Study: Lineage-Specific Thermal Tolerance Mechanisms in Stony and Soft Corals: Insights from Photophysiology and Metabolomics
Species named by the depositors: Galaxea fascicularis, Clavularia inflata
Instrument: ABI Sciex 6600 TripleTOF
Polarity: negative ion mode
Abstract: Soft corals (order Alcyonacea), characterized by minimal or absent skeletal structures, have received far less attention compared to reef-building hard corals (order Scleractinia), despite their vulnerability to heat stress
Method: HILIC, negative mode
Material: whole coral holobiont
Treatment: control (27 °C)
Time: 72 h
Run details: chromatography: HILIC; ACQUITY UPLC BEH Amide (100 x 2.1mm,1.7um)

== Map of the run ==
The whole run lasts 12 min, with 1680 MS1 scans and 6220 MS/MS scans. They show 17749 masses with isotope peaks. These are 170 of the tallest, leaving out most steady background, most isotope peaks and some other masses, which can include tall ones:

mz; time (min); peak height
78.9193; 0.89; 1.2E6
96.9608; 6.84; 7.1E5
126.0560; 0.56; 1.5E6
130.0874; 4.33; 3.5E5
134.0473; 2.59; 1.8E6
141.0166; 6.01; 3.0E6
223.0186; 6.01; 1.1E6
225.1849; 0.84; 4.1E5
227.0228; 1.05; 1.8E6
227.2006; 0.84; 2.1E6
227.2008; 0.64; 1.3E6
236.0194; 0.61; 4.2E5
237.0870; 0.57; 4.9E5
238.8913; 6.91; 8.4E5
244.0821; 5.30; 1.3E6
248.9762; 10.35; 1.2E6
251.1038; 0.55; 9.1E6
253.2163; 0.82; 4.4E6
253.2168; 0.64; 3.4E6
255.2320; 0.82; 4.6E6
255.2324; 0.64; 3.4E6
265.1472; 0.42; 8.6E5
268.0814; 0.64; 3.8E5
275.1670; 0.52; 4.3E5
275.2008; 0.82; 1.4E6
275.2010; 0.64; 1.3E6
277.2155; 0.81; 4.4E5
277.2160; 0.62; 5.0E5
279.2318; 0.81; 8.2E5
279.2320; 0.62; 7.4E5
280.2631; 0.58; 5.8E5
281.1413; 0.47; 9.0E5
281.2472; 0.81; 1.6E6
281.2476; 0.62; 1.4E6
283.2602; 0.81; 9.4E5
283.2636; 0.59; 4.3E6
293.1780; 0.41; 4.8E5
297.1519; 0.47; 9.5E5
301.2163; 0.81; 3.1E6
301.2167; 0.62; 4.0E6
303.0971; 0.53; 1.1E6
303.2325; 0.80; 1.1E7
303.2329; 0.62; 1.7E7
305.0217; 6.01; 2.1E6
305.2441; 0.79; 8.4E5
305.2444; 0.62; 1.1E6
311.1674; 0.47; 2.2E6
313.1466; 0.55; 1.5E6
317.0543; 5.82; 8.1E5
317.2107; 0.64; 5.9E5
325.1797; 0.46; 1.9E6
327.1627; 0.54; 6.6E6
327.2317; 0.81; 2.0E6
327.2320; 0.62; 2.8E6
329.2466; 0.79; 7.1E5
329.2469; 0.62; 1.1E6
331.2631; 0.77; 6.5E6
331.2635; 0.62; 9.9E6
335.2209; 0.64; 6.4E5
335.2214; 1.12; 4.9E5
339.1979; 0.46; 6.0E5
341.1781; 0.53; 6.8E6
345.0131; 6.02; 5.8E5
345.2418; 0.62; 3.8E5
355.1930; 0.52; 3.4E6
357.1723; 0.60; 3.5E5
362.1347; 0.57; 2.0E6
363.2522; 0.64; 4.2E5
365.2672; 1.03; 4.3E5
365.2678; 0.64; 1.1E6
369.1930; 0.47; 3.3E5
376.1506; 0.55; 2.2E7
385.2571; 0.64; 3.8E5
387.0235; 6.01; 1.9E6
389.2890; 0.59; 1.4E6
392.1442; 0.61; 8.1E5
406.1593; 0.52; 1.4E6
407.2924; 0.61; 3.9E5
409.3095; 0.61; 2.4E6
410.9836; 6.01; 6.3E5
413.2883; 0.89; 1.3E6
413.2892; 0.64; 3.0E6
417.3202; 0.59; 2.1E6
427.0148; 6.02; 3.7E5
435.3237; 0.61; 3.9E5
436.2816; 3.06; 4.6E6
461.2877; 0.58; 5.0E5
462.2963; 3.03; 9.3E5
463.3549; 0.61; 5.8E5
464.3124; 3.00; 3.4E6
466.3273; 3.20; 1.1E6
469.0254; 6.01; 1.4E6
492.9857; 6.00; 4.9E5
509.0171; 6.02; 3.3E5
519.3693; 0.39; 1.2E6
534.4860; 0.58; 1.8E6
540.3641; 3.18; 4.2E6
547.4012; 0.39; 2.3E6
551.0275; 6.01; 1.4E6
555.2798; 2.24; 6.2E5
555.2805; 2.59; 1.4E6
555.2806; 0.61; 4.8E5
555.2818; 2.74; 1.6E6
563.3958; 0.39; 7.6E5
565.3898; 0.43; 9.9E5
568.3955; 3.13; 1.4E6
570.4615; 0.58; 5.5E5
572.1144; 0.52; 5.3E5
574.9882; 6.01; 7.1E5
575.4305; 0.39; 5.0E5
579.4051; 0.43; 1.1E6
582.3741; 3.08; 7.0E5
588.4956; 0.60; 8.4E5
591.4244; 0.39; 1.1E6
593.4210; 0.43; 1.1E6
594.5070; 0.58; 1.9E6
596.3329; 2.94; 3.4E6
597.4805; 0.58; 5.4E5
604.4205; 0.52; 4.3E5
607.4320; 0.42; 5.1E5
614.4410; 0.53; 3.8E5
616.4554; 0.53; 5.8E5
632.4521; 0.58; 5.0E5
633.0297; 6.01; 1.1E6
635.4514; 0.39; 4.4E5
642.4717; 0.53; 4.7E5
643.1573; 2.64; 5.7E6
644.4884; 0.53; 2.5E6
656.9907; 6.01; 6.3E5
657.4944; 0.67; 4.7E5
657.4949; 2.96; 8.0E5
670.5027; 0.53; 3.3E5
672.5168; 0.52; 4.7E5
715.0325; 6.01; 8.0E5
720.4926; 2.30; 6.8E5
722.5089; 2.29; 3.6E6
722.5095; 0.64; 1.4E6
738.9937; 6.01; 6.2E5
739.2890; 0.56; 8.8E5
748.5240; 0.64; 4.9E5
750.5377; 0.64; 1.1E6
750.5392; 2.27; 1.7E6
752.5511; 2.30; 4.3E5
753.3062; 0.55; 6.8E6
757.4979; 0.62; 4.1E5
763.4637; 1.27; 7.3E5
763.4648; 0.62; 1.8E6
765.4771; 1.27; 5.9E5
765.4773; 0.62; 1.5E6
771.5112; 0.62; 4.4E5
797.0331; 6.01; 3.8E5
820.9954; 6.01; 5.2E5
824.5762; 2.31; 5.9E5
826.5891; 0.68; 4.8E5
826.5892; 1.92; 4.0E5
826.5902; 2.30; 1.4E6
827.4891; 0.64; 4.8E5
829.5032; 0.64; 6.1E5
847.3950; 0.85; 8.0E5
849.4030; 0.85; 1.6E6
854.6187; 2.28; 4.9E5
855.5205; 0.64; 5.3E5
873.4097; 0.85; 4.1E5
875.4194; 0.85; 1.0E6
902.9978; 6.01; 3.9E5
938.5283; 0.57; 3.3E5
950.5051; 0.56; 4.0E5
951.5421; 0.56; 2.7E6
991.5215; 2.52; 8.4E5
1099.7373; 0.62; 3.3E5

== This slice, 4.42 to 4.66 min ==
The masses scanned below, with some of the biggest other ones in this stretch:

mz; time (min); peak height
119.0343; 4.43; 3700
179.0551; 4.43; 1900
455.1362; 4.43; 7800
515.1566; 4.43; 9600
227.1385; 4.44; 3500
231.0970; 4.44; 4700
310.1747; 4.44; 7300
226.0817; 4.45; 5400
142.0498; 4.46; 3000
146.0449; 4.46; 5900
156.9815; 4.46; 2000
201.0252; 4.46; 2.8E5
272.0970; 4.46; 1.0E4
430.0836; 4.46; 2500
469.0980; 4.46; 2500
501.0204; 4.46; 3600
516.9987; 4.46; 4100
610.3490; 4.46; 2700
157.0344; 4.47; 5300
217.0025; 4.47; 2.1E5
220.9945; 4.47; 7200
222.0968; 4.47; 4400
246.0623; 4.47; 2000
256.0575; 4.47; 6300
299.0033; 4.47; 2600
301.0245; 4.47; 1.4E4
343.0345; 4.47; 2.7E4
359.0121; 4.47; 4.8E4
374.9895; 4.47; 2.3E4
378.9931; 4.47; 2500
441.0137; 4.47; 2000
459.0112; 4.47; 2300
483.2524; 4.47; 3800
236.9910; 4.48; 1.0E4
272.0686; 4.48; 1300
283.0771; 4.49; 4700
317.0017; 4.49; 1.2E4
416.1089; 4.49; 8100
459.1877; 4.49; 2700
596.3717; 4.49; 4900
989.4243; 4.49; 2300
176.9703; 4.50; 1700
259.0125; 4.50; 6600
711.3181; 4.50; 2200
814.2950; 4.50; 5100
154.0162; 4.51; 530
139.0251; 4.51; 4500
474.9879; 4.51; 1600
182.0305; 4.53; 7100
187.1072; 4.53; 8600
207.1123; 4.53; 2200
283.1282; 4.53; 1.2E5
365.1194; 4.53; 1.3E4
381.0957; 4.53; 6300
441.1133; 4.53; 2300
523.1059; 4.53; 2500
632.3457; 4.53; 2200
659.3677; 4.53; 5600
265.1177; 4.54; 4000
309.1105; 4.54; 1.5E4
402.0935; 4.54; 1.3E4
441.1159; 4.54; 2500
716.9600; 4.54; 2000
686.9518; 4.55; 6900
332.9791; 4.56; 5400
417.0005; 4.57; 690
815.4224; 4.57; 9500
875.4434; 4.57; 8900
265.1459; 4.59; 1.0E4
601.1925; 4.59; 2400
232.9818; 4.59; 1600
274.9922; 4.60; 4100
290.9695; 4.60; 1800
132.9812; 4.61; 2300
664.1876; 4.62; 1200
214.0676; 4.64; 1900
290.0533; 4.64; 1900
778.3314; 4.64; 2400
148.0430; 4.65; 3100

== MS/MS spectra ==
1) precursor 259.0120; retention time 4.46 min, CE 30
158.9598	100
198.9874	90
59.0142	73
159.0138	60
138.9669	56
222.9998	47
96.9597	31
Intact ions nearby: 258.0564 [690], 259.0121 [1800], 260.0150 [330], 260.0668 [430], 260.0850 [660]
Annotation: Tentative composition C6H11O9S-. Confidence 0.74.
Peak assignments:
158.9598: CH3O7S-
96.9597: HO4S-
59.0142: C2H3O2-

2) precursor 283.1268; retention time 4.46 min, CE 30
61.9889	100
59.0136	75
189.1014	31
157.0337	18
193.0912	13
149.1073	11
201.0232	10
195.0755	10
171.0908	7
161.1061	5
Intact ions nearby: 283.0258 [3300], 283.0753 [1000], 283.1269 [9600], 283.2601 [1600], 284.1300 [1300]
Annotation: Fragments with one fitting formula: 59.0136 C2H3O2-. Formula candidates: C13H19N2O5- 0.28. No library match.

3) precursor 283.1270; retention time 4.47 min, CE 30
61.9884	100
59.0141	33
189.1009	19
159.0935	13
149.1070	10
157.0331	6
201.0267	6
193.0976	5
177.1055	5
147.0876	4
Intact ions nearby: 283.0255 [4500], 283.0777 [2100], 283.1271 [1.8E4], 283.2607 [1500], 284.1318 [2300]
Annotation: Fragments with one fitting formula: 59.0141 C2H3O2-. Formula candidates: C13H19N2O5- 0.28. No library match.

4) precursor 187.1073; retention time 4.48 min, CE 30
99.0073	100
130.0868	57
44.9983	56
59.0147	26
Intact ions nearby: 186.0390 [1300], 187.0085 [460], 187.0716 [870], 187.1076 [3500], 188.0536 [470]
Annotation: C8H15N2O3-; most likely C8H16N2O3 as [M-H]-. No structure assigned. Confidence 0.85.
Peak assignments:
130.0868: C6H12NO2- loss of C2H3NO
99.0073: C4H3O3- loss of C4H12N2
59.0147: C2H3O2-
44.9983: CHO2-
Candidates for C8H16N2O3 [M-H]-, with the chance of each:
Gly-Leu, CC(C)CC(NC(=O)CN)C(=O)O (0.37)
not listed (0.63)

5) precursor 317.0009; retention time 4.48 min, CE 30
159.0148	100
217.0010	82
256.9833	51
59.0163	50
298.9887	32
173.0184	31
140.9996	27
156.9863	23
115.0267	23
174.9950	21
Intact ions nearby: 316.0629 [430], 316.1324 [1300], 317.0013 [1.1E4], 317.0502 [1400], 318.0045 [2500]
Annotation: Losses from the precursor: C2H4O2 to 256.9833. Formula candidates: C11H4F3N2O6- 0.68. The first would be C11H5F3N2O6 as [M-H]-. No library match.

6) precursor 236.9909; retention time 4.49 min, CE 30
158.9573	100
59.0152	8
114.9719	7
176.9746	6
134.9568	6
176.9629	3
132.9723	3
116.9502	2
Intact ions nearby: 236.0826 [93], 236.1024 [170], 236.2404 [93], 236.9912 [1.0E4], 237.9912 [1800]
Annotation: Reads as inorganic or metal-containing ion. Confidence 0.80.

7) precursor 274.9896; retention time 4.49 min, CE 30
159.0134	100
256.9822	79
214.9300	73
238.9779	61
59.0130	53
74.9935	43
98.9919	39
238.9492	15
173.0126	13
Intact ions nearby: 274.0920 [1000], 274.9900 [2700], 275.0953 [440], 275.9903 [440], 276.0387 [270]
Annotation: Reads as inorganic or metal-containing ion. A better scan would help confirm this. Confidence 0.78.

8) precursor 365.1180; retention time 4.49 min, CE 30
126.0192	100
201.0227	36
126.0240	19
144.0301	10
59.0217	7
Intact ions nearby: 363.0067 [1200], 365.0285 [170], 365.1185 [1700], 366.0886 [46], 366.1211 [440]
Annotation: Formula candidates: C17H21N2O5S- 0.10. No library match.

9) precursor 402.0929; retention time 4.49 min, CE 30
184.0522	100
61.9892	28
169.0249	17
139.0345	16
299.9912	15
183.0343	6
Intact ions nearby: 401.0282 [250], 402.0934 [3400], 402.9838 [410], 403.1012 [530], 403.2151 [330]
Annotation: Formula candidates: C19H20N3O3S2- 0.56. If C19H20N3O3S2-: assigned product ions: 184.0522 C10H6N3O-, 139.0345 C6H7N2S-. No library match.

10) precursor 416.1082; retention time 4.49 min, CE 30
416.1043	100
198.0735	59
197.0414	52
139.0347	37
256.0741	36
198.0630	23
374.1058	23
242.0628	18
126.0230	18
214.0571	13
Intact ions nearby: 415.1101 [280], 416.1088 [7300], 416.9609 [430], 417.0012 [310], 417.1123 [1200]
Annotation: Formula candidates: C16H22N3O8S- 0.13. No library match.

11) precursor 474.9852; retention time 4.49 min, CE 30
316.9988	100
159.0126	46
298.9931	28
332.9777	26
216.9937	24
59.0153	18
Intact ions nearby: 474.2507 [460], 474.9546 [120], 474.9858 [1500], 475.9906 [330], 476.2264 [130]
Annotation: Reads as inorganic or metal-containing ion. A better scan would help confirm this. Confidence 0.76.

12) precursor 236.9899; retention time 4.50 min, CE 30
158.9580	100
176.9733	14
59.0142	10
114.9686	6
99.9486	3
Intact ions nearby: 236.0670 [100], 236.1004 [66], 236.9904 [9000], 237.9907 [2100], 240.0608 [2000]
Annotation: Reads as inorganic or metal-containing ion. Confidence 0.80.

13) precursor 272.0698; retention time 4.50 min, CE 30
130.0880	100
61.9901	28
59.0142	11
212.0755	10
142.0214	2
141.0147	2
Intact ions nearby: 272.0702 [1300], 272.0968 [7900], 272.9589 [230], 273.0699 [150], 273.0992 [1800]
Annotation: Formula candidates: C10H14N3O4S- 0.61. If C10H14N3O4S-: fragments: 130.0880 C6H12NO2-, 59.0142 C2H3O2-. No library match. The spectrum may be mixed.

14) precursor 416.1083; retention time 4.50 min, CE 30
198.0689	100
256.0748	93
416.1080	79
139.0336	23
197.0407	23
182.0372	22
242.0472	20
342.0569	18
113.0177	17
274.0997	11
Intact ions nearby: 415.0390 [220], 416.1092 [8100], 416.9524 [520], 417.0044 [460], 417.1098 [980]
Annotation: Formula candidates: C16H22N3O8S- 0.17. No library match.

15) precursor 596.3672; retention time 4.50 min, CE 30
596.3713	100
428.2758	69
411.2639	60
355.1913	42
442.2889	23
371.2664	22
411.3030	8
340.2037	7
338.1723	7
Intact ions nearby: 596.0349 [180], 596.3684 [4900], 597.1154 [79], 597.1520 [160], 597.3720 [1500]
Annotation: Formula candidates: C32H55NO7P- 0.55. The first would be C32H56NO7P as [M-H]-. If C32H55NO7P-: fragment formulas: 442.2889 C20H45NO7P-, 411.2639 C23H40O4P-, 340.2037 C18H31NO3P-, 338.1723 C14H29NO6P-. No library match.

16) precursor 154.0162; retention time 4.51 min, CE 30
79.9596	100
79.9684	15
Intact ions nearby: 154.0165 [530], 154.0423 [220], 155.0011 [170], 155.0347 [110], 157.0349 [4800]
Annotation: The ion is C3H8NO4S-. A better scan would help confirm this. Much of the strong signal is not assigned to this ion.

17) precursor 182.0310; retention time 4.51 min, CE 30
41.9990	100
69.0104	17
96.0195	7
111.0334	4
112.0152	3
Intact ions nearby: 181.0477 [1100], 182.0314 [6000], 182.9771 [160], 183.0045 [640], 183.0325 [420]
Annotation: C5H4N5O3-; most likely C5H5N5O3 as [M-H]-. No structure assigned. Confidence 0.99.
Peak assignments:
96.0195: C3H2N3O- loss of C2H2N2O2
69.0104: C2HN2O-
41.9990: CNO-
Candidates for C5H5N5O3 [M-H]-, with the chance of each:
Spiroiminodihydantoin, NC1=NC2(NC(=O)NC2=O)C(=O)N1 (0.23)
5-amino-3,7-dihydropurine-2,6,8-trione, NC12NC(=O)N=C1NC(=O)NC2=O (0.12)
2-amino-4-hydroxy-1,9-dihydropurine-6,8-dione, NC1=NC2(O)NC(=O)N=C2C(=O)N1 (0.05)
not listed (0.60)

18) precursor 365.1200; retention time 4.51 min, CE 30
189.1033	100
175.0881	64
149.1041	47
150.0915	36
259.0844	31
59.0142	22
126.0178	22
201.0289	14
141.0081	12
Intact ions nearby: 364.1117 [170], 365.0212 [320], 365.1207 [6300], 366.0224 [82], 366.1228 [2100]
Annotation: Fragments with one fitting formula: 59.0142 C2H3O2-. No confident formula. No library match.

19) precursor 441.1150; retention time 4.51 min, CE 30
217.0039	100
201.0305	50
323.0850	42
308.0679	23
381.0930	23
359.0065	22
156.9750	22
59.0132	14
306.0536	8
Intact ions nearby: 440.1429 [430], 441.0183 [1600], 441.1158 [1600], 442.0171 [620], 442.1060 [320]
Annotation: Fragments with one fitting formula: 59.0132 C2H3O2-. No confident formula. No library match. The spectrum may be mixed.

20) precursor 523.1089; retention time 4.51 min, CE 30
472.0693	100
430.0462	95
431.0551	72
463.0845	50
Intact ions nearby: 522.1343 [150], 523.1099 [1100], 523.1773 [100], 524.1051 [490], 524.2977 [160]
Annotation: Tentative composition C23H23O14-. A better scan would help confirm this. Much of the strong signal is not assigned to this ion.

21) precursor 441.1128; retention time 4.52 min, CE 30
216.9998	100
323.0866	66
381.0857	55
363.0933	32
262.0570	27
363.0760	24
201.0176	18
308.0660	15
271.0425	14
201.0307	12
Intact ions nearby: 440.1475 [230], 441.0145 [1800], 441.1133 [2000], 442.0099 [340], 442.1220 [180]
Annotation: Formula candidates: C18H21N2O11- 0.37. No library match.

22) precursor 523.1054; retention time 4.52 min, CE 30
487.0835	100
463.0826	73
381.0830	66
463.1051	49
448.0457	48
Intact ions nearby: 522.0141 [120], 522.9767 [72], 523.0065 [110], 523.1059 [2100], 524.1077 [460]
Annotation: Tentative composition C23H23O14-. Confidence 0.86.
Peak assignments:
487.0835: C23H19O12- loss of 2 H2O
463.0826: C21H19O12- loss of C2H4O2
381.0830: C17H17O10-

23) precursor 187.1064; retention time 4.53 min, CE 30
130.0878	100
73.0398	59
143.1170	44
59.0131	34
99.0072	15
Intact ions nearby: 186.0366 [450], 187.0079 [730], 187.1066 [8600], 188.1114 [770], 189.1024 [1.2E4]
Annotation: C8H15N2O3-; most likely C8H16N2O3 as [M-H]-. No structure assigned. Confidence 0.90.
Peak assignments:
143.1170: C7H15N2O- loss of CO2
130.0878: C6H12NO2- loss of C2H3NO
99.0072: C4H3O3- loss of C4H12N2
73.0398: C2H5N2O-
59.0131: C2H3O2-
Candidates for C8H16N2O3 [M-H]-, with the chance of each:
Gly-Leu, CC(C)CC(NC(=O)CN)C(=O)O (0.15)
Gly-Ile, CCC(C)C(NC(=O)CN)C(=O)O (0.05)
not listed (0.80)

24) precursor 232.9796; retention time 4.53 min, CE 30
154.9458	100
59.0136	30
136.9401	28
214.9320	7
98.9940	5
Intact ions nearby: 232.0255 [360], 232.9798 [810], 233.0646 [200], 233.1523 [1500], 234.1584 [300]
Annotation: Reads as inorganic or metal-containing ion. A better scan would help confirm this. Confidence 0.78. The spectrum may be mixed.

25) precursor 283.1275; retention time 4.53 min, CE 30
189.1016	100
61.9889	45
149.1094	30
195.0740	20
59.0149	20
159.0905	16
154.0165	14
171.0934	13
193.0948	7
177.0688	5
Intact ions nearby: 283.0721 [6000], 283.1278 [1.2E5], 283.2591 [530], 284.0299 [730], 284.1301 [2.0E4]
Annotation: Fragments with one fitting formula: 59.0149 C2H3O2-. Formula candidates: C13H19N2O5- 0.46. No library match.

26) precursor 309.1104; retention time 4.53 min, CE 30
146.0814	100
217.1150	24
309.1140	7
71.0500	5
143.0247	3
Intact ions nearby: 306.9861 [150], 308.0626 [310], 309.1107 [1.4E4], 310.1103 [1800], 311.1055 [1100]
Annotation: C11H21N2O6S-; most likely C11H22N2O6S as [M-H]-. No structure assigned. Confidence 0.99. Likely class: Carboxylic acids and derivatives.
Peak assignments:
309.1140: C11H21N2O6S- precursor
146.0814: C6H12NO3-
71.0500: C4H7O-
Candidates for C11H22N2O6S [M-H]-, with the chance of each:
CC(C)(CO)C(O)C(=O)NCCC(=O)NCCS(=O)O (in silico) (0.23)
not listed (0.77)

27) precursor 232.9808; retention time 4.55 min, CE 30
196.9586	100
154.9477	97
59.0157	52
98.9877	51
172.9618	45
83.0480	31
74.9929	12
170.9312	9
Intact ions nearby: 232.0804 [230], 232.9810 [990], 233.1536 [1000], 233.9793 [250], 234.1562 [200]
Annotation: Reads as inorganic or metal-containing ion. Confidence 0.80. The spectrum may be mixed.

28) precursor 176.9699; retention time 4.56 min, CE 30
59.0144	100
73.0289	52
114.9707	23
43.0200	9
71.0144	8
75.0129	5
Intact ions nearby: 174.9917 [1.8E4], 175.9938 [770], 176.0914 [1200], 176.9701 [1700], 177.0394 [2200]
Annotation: No confident formula. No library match. The spectrum may be mixed.

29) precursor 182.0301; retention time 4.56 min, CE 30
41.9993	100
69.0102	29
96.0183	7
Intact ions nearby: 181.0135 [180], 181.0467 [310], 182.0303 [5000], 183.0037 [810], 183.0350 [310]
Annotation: C5H4N5O3-; most likely C5H5N5O3 as [M-H]-. No structure assigned. Confidence 0.99.
Peak assignments:
96.0183: C3H2N3O- loss of C2H2N2O2
69.0102: C2HN2O-
41.9993: CNO-
Candidates for C5H5N5O3 [M-H]-, with the chance of each:
Spiroiminodihydantoin, NC1=NC2(NC(=O)NC2=O)C(=O)N1 (0.23)
5-amino-3,7-dihydropurine-2,6,8-trione, NC12NC(=O)N=C1NC(=O)NC2=O (0.12)
2-amino-4-hydroxy-1,9-dihydropurine-6,8-dione, NC1=NC2(O)NC(=O)N=C2C(=O)N1 (0.05)
not listed (0.60)

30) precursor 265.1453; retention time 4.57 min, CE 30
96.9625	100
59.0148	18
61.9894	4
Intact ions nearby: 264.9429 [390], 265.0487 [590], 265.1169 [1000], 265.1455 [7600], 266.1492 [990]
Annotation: The ion is C12H25O4S-. A better scan would help confirm this.

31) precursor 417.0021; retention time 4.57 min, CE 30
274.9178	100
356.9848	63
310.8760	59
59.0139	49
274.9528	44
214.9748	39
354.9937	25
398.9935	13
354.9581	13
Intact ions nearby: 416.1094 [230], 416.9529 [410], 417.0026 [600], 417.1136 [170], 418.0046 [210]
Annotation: Losses from the precursor: C2H4O2 to 356.9848. Fragments with one fitting formula: 59.0139 C2H3O2-. No confident formula. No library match. The spectrum may be mixed.

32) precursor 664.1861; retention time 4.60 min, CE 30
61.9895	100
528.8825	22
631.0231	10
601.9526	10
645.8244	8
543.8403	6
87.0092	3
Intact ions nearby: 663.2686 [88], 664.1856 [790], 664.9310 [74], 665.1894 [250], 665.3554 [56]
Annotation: Formula candidates: C30H34NO16- 0.17. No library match.

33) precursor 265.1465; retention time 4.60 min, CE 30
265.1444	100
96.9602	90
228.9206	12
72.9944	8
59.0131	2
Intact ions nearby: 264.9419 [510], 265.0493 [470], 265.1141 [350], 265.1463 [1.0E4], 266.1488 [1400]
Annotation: C12H25O4S-; most likely C12H26O4S as [M-H]-. No structure assigned. Confidence 0.83. Likely class: Organic sulfuric acids and derivatives.
Peak assignments:
265.1444: C12H25O4S- precursor
96.9602: HO4S-
72.9944: C2HO3-

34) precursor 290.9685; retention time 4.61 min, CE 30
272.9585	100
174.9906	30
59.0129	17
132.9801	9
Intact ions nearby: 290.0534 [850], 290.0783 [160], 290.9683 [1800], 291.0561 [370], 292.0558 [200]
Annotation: Reads as inorganic or metal-containing ion. Confidence 0.80.

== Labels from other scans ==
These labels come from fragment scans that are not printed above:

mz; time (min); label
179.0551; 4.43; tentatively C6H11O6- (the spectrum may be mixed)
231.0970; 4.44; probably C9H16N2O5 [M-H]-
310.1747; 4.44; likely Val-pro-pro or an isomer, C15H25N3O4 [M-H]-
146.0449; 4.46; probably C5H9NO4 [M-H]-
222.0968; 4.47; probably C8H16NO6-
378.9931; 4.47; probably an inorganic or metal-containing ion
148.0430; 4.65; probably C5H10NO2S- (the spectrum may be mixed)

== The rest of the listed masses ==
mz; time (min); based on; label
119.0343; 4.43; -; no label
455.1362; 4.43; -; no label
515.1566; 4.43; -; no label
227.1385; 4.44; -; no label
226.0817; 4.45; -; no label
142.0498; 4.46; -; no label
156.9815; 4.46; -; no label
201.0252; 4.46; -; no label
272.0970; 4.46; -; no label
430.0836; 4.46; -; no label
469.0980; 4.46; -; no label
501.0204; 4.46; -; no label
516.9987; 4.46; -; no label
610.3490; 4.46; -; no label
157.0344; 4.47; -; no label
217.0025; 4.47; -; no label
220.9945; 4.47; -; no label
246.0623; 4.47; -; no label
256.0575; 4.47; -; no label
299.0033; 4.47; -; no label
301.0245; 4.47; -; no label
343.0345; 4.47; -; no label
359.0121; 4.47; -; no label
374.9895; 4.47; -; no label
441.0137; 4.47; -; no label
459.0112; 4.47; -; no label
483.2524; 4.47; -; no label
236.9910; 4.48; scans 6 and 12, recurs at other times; probably an inorganic or metal-containing ion (perhaps background, or a peak's tail)
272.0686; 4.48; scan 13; no label
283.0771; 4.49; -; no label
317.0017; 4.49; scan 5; no label
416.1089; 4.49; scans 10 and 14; no label
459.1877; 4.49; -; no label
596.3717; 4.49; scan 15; no label
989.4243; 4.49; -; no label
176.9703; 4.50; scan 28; no label
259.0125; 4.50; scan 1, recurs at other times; tentatively C6H11O9S- (perhaps background, or a peak's tail)
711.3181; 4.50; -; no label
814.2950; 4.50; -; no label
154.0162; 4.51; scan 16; probably C3H8NO4S- (the spectrum may be mixed)
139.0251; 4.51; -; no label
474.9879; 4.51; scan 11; probably an inorganic or metal-containing ion
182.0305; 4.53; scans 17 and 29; probably C5H5N5O3 [M-H]-
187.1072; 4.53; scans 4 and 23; probably C8H16N2O3 [M-H]-
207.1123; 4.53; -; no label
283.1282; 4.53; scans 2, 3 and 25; no label
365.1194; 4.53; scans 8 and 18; no label
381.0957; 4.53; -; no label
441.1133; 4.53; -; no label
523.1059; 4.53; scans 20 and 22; tentatively C23H23O14- (the spectrum may be mixed)
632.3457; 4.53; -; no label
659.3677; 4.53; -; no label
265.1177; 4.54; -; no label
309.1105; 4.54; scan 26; probably C11H22N2O6S [M-H]-
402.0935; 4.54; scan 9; no label
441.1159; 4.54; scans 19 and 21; no label
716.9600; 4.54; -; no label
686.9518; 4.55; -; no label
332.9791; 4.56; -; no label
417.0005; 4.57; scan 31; no label
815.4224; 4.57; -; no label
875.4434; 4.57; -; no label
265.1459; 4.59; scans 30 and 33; probably C12H26O4S [M-H]-
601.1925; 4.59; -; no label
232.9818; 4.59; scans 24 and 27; probably an inorganic or metal-containing ion
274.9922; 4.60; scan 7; probably an inorganic or metal-containing ion
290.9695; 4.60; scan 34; probably an inorganic or metal-containing ion
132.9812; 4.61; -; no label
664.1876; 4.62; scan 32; no label
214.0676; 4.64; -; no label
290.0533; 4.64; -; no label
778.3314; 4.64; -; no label